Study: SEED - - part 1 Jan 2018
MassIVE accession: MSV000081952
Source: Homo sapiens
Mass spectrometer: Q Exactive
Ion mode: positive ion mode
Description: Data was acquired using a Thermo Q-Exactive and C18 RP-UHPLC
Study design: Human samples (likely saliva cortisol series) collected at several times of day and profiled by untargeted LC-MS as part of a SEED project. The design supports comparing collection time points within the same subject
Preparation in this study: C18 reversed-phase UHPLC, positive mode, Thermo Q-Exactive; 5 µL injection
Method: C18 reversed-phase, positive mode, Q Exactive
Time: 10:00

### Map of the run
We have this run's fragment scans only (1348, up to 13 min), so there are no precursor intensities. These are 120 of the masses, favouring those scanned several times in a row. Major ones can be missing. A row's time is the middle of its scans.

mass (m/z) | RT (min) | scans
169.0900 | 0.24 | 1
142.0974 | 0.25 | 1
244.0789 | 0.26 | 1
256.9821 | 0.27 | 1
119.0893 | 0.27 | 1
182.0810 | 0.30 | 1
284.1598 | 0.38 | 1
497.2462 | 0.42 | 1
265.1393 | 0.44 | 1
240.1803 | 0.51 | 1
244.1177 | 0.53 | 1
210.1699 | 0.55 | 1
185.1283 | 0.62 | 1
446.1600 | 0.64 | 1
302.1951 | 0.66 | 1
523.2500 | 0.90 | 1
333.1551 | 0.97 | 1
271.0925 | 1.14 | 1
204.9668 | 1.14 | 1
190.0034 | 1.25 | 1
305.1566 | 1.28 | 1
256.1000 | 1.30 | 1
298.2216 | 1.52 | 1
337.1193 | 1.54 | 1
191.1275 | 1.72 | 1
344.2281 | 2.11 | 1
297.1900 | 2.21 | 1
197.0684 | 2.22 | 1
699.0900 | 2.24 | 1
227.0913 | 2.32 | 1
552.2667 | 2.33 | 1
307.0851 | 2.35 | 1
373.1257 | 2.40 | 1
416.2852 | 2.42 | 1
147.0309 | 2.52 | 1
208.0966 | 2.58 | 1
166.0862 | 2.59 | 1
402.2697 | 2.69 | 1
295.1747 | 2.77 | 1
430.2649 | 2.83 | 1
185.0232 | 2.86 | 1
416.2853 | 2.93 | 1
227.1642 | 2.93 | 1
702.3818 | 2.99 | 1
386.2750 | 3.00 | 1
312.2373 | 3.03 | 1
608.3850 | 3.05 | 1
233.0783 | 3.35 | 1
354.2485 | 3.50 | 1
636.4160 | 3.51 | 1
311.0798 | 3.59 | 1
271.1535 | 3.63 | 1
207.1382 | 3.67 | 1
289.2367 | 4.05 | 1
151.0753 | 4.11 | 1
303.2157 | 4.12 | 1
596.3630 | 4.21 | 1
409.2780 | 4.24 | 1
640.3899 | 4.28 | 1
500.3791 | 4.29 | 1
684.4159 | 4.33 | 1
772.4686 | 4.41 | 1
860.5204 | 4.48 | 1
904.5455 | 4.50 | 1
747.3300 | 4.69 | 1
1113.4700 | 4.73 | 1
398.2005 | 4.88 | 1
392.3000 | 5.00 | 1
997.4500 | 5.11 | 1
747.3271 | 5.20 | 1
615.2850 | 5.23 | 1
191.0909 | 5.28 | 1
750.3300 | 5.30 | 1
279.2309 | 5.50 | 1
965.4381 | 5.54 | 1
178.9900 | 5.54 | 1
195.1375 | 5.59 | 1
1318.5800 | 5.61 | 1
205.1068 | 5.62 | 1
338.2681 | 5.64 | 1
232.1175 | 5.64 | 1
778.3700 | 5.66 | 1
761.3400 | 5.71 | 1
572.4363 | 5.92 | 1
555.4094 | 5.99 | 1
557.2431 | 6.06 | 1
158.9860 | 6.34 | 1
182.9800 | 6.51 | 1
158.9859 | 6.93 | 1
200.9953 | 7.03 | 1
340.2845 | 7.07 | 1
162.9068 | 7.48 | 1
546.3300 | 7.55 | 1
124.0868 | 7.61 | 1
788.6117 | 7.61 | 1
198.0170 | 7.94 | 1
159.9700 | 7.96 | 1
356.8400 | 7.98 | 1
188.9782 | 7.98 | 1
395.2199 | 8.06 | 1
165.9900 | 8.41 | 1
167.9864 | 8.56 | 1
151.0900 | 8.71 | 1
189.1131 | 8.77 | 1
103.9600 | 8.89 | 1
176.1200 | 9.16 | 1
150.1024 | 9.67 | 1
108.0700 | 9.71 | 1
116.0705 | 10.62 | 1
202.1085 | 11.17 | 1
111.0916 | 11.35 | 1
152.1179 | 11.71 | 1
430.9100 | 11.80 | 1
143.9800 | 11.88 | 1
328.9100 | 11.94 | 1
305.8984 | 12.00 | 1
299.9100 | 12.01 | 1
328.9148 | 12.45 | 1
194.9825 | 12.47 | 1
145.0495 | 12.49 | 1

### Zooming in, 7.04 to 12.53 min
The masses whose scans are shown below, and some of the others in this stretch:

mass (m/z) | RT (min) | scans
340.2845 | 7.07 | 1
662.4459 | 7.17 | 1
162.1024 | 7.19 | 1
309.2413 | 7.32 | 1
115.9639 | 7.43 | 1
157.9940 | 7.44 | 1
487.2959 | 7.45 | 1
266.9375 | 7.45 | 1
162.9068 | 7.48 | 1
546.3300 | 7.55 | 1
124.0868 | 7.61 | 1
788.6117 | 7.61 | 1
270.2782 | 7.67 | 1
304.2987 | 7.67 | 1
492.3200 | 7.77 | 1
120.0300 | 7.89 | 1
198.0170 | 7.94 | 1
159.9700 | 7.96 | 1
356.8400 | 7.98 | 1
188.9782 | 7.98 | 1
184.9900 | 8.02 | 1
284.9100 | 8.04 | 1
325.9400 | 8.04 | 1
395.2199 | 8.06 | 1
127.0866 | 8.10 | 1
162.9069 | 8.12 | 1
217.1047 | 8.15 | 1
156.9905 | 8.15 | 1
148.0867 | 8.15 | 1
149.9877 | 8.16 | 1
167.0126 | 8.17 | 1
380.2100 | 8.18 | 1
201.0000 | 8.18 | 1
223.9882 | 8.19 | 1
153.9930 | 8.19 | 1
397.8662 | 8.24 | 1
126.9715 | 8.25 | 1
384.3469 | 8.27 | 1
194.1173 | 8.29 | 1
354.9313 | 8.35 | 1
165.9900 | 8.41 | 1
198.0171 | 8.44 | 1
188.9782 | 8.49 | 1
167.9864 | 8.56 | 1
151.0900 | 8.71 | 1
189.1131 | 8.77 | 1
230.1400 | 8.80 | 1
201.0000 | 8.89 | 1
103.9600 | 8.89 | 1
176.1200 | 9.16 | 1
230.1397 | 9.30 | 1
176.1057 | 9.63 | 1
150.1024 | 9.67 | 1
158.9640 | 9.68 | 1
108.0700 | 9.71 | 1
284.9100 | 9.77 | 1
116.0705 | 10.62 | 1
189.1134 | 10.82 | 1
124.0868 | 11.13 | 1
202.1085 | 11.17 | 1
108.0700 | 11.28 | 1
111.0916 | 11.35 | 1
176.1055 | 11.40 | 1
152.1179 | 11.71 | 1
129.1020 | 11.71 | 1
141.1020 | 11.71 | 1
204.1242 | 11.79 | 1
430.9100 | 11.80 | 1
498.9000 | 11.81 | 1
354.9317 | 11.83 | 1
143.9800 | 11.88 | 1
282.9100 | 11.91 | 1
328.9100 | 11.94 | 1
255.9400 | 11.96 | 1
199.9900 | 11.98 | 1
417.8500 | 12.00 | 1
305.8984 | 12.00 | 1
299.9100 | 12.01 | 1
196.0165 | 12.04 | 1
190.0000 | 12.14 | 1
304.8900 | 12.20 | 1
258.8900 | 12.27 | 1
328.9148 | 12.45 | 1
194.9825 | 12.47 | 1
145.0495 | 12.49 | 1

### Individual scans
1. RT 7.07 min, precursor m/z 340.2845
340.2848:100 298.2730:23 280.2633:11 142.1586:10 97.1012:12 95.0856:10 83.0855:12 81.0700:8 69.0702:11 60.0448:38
Ion C20H38NO3+, likely [M+H]+ of C20H37NO3; structure open. Estimated probability 0.79.
Peaks: 60.0448 C2H6NO+; 69.0702 C5H9+; 81.0700 C6H9+; 83.0855 C6H11+; 95.0856 C7H11+; 97.1012 C7H13+; 142.1586 C9H20N+; 280.2633 C18H34NO+ (C2H4O2 lost); 298.2730 C18H36NO2+ (C2H2O lost); 340.2848 precursor

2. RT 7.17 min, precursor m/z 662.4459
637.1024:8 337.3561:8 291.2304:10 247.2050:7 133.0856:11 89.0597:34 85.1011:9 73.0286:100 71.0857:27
Ion C34H64NO11+, likely [M+NH4]+ of C34H60O11; structure open. Estimated probability 0.90.
Candidates for C34H60O11 [M+NH4]+, with the chance of each: 0.14 CCCCCCCCCc1ccc(OCCOCCOCCOCCOCCOCCOCCOCCOCCOC=O)cc1 (in silico); 0.13 CCCCCCCCCc1ccc(OCCOCCOCCOCCOCCOCCOCCOCCOCCC(=O)O)cc1; 0.05 CCCCCCCCCc1ccc(OCCOCCOCCOCCOCCOCCOCCOCCOCC(=O)OC)cc1; 0.68 other
Peaks: 71.0857 C5H11+; 73.0286 C3H5O2+; 85.1011 C6H13+; 89.0597 C4H9O2+; 133.0856 C6H13O3+; 247.2050 C17H27O+; 291.2304 C19H31O2+

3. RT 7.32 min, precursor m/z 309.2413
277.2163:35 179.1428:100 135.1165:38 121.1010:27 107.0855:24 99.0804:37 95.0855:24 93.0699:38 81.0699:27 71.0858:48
Tentatively the lipid FA 18:3;O methyl ester (C19H32O3, [M+H]+). Estimated probability 0.65.
Peaks: 71.0858 C5H11+; 81.0699 C6H9+; 93.0699 C7H9+; 95.0855 C7H11+; 99.0804 C6H11O+; 107.0855 C8H11+; 121.1010 C9H13+; 135.1165 C10H15+; 179.1428 C12H19O+; 277.2163 C18H29O2+ (CH4O lost)

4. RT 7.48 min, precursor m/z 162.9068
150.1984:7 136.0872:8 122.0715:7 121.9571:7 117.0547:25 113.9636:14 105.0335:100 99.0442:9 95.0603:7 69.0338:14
Unassigned.

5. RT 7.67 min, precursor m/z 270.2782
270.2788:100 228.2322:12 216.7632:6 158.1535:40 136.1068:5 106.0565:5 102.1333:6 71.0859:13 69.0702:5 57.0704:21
Ion C17H36NO+, likely [M+H]+ of C17H35NO; structure open. Estimated probability 0.93.
Candidates for C17H35NO [M+H]+, with the chance of each: 0.28 N,N-bis(2-ethylhexyl)formamide, CCCCC(CC)CN(C=O)CC(CC)CCCC; 0.06 N,N-dioctylformamide, CCCCCCCCN(C=O)CCCCCCCC; 0.04 N-octylnonanamide, CCCCCCCCNC(=O)CCCCCCCC; 0.62 other
Peaks: 57.0704 C4H9+; 69.0702 C5H9+; 71.0859 C5H11+; 158.1535 C9H20NO+; 228.2322 C14H30NO+ (C3H6 lost); 270.2788 precursor

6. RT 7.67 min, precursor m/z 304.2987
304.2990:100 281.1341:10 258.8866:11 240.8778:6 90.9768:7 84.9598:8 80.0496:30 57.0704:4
Likely Cetylpyridinium, CCCCCCCCCCCCCCCC[n+]1ccccc1 or a close isomer (C21H38N, [M]+).

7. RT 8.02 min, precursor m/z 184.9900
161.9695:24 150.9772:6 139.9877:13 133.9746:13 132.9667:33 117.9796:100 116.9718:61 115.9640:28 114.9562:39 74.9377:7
Likely inorganic or metal-containing ion. Estimated probability 0.80.

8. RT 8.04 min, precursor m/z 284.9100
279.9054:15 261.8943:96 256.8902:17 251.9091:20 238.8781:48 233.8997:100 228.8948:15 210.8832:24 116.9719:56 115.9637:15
Likely inorganic or metal-containing ion. Estimated probability 0.80.

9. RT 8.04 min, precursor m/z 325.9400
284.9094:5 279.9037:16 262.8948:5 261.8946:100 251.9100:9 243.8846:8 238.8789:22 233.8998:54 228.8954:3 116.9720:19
Likely inorganic or metal-containing ion. Estimated probability 0.80.

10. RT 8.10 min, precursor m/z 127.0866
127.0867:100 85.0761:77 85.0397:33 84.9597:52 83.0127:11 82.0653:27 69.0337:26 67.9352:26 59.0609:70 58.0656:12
Tentatively 2,4-dimethyl-4,5-dihydro-1H-pyrimidin-6-one, CC1=NC(C)CC(=O)N1 (C6H10N2O, [M+H]+). Estimated probability 0.61.
Candidates for C6H10N2O [M+H]+, with the chance of each: 0.61 2,4-dimethyl-4,5-dihydro-1H-pyrimidin-6-one, CC1=NC(C)CC(=O)N1; 0.04 2-methyl-1,4,5,6-tetrahydro-1,3-diazepin-7-one, CC1=NCCCC(=O)N1; 0.35 other
Peaks: 58.0656 C3H8N+ (C3H3NO lost); 59.0609 C2H7N2+ (C4H4O lost); 69.0337 C4H5O+ (C2H6N2 lost); 82.0653 C5H8N+ (CH3NO lost); 85.0397 C3H5N2O+ (C3H6 lost); 85.0761 C4H9N2+ (C2H2O lost); 127.0867 precursor

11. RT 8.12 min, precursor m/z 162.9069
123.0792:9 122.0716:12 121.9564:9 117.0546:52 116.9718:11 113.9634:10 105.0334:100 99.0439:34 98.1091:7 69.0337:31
Likely inorganic or metal-containing ion. A better scan would help confirm this. Estimated probability 0.77.

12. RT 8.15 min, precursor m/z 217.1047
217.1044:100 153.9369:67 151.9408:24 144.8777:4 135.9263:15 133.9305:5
Likely inorganic or metal-containing ion. Estimated probability 0.80.

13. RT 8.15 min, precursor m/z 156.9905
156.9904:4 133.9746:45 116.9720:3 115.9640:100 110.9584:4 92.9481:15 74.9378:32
Likely inorganic or metal-containing ion. Estimated probability 0.80.

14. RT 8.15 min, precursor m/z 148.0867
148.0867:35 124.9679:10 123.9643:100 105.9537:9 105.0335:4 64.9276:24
Tentative composition C8H10N3+. Another ion of the same compound would help confirm this. Much of the strong signal is not assigned to this ion.

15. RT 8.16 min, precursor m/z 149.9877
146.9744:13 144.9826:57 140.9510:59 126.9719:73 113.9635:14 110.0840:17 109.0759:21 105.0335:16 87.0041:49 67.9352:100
Unknown.

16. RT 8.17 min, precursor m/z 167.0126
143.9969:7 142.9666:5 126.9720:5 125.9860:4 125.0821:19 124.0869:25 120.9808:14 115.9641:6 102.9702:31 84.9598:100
Likely inorganic or metal-containing ion. Estimated probability 0.80.

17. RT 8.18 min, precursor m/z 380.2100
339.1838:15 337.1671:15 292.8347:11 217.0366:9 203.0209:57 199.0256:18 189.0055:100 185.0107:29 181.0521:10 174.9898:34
Likely metal adduct ion. Estimated probability 0.57.

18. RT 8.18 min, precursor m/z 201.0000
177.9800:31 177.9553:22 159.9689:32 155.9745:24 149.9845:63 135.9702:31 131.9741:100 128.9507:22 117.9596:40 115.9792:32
Likely inorganic or metal-containing ion. Estimated probability 0.80.

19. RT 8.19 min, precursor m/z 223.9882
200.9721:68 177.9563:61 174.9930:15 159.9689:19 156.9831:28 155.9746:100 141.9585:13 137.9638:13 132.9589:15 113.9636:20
Likely inorganic or metal-containing ion. Estimated probability 0.80.

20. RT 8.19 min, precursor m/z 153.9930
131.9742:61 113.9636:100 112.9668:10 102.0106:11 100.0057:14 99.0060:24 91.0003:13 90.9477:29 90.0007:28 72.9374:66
Likely iron adduct ion: FeC3H6N4+. Estimated probability 0.92.

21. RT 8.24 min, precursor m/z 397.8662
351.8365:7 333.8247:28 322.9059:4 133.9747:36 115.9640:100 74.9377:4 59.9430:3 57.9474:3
Likely inorganic or metal-containing ion. Estimated probability 0.80.

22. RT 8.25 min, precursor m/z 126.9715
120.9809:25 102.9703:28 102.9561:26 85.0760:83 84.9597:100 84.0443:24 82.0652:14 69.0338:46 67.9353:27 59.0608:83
No annotation.

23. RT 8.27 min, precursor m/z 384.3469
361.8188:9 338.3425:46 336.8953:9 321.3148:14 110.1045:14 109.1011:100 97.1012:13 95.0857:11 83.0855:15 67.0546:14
Ion C23H46NO3+, likely [M+H]+ of C23H45NO3; structure open. Estimated probability 0.95.
Peaks: 67.0546 C5H7+; 83.0855 C6H11+; 95.0857 C7H11+; 97.1012 C7H13+; 109.1011 C8H13+; 321.3148 C22H41O+ (CH5NO2 lost); 338.3425 C22H44NO+ (CH2O2 lost)

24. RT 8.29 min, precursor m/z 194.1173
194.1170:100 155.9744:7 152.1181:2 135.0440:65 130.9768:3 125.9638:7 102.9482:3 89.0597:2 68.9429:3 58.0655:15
Ion C11H16NO2+, likely [M+H]+ of C11H15NO2; structure open. A better scan would help confirm this. Estimated probability 0.91.
Peaks: 58.0655 C3H8N+; 135.0440 C8H7O2+ (C3H9N lost); 194.1170 precursor

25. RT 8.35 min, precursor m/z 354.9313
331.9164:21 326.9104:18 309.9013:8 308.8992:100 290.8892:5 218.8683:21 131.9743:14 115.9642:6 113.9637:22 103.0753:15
Likely inorganic or metal-containing ion. Estimated probability 0.80.

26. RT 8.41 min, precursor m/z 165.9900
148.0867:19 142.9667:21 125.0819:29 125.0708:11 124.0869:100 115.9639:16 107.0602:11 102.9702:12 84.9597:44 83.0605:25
Unassigned.

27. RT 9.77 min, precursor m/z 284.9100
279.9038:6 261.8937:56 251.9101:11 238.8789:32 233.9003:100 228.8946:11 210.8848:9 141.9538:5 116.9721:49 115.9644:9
Likely inorganic or metal-containing ion. Estimated probability 0.80.

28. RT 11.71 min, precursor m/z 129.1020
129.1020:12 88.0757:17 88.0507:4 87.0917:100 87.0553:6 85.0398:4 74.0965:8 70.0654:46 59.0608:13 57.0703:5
Ion C6H13N2O+, likely [M+H]+ of C6H12N2O; structure open. Estimated probability 0.97.
Candidates for C6H12N2O [M+H]+, with the chance of each: 0.11 N-butanimidoylacetamide, CCCC(=N)NC(C)=O; 0.03 CCN=C(C)NC(C)=O (in silico); 0.86 other
Peaks: 57.0703 C4H9+ (C2H4N2O lost); 59.0608 C2H7N2+ (C4H6O lost); 70.0654 C4H8N+ (C2H5NO lost); 74.0965 C4H12N+ (C2HNO lost); 85.0398 C3H5N2O+ (C3H8 lost); 87.0553 C3H7N2O+ (C3H6 lost); 87.0917 C4H11N2+ (C2H2O lost); 88.0757 C4H10NO+ (C2H3N lost); 129.1020 precursor

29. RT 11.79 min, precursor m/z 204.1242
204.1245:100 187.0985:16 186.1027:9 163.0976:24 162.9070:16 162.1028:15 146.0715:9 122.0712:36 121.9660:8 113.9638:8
Composition C10H14N5+; not identified further. Estimated probability 0.99.
Peaks: 122.0712 C6H8N3+ (C4H6N2 lost); 146.0715 C8H8N3+ (C2H6N2 lost); 162.1028 C9H12N3+ (CH2N2 lost); 163.0976 C8H11N4+ (C2H3N lost); 187.0985 C10H11N4+ (NH3 lost); 204.1245 precursor

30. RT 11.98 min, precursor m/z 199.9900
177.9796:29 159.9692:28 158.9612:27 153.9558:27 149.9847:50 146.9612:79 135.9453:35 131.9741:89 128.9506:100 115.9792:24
Likely inorganic or metal-containing ion. Estimated probability 0.80.

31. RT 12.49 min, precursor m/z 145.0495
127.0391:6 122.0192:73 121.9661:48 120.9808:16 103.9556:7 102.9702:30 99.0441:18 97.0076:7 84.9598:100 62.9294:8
Tentative composition C6H9O4+. Much of the strong signal is not assigned to this ion.

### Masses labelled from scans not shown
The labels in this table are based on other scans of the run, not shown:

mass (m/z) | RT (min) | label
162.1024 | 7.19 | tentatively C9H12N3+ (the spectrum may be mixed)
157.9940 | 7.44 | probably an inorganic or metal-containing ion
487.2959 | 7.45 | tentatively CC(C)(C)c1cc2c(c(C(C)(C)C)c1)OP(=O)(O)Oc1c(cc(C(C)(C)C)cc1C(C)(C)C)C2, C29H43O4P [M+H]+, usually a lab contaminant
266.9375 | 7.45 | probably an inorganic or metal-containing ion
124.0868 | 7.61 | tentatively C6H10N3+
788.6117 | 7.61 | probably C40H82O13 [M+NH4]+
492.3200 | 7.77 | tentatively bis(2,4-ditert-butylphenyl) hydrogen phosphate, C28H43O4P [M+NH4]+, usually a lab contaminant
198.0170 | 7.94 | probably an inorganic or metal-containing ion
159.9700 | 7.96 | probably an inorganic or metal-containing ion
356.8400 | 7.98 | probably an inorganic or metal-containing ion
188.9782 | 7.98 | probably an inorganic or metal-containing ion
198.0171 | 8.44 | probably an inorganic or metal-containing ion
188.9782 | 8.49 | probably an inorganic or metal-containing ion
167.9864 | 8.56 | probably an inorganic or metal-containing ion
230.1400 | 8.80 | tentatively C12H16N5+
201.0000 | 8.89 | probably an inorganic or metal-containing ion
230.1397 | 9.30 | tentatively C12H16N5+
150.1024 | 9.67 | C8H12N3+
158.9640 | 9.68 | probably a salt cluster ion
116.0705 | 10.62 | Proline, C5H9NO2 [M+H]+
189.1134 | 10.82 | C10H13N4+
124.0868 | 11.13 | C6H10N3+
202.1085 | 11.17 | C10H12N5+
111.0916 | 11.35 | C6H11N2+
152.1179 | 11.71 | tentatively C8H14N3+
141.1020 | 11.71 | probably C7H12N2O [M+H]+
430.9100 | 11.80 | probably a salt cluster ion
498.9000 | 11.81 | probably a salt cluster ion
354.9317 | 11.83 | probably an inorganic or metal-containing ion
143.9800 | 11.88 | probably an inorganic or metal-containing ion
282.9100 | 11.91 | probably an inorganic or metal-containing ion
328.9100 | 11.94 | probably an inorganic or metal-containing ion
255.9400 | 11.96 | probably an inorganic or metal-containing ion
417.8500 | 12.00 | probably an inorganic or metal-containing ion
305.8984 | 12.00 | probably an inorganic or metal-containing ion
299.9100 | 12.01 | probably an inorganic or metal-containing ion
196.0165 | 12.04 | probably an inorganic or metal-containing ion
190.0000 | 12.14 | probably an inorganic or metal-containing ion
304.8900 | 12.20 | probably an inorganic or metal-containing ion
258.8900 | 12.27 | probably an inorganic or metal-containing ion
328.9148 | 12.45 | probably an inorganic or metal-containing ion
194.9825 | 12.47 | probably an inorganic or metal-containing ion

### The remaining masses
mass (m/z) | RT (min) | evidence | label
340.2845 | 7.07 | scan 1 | probably C20H37NO3 [M+H]+
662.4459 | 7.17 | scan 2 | probably C34H60O11 [M+NH4]+
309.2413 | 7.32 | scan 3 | tentatively FA 18:3;O methyl ester, C19H32O3 [M+H]+
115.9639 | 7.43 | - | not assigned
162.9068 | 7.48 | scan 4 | not assigned
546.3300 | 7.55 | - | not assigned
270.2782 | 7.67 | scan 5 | probably C17H35NO [M+H]+
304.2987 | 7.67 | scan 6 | likely Cetylpyridinium or an isomer, C21H38N [M]+, usually a lab contaminant
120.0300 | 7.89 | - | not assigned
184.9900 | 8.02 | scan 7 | probably an inorganic or metal-containing ion
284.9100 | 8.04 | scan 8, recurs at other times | probably an inorganic or metal-containing ion (perhaps background, or a peak's tail)
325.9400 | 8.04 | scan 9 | probably an inorganic or metal-containing ion
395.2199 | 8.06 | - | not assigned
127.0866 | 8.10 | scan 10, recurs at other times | tentatively 2,4-dimethyl-4,5-dihydro-1H-pyrimidin-6-one, C6H10N2O [M+H]+ (perhaps background, or a peak's tail)
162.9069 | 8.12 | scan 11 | probably an inorganic or metal-containing ion
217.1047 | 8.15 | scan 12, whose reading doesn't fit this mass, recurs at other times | not assigned (perhaps background, or a peak's tail)
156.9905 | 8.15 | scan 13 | probably an inorganic or metal-containing ion
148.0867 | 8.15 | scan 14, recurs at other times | tentatively C8H10N3+ (the spectrum may be mixed) (perhaps background, or a peak's tail)
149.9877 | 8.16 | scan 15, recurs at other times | not assigned (perhaps background, or a peak's tail)
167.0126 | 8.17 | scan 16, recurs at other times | probably an inorganic or metal-containing ion (perhaps background, or a peak's tail)
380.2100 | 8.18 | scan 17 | probably a metal adduct ion
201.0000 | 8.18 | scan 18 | probably an inorganic or metal-containing ion
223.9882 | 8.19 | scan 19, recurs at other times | probably an inorganic or metal-containing ion (perhaps background, or a peak's tail)
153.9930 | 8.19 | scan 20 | probably an iron adduct ion
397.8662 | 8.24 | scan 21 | probably an inorganic or metal-containing ion
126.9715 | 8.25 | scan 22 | not assigned
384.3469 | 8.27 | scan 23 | probably C23H45NO3 [M+H]+
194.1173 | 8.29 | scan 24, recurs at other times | probably C11H15NO2 [M+H]+ (perhaps background, or a peak's tail)
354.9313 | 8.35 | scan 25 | probably an inorganic or metal-containing ion
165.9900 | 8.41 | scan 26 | not assigned
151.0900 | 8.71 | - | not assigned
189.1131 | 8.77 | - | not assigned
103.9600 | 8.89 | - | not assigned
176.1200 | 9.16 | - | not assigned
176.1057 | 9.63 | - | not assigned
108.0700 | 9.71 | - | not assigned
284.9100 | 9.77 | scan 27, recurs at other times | probably an inorganic or metal-containing ion (perhaps background, or a peak's tail)
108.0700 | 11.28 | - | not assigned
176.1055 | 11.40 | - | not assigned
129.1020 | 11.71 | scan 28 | probably C6H12N2O [M+H]+
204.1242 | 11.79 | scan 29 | C10H14N5+
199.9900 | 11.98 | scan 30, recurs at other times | probably an inorganic or metal-containing ion (perhaps background, or a peak's tail)
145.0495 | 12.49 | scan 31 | tentatively C6H9O4+ (the spectrum may be mixed)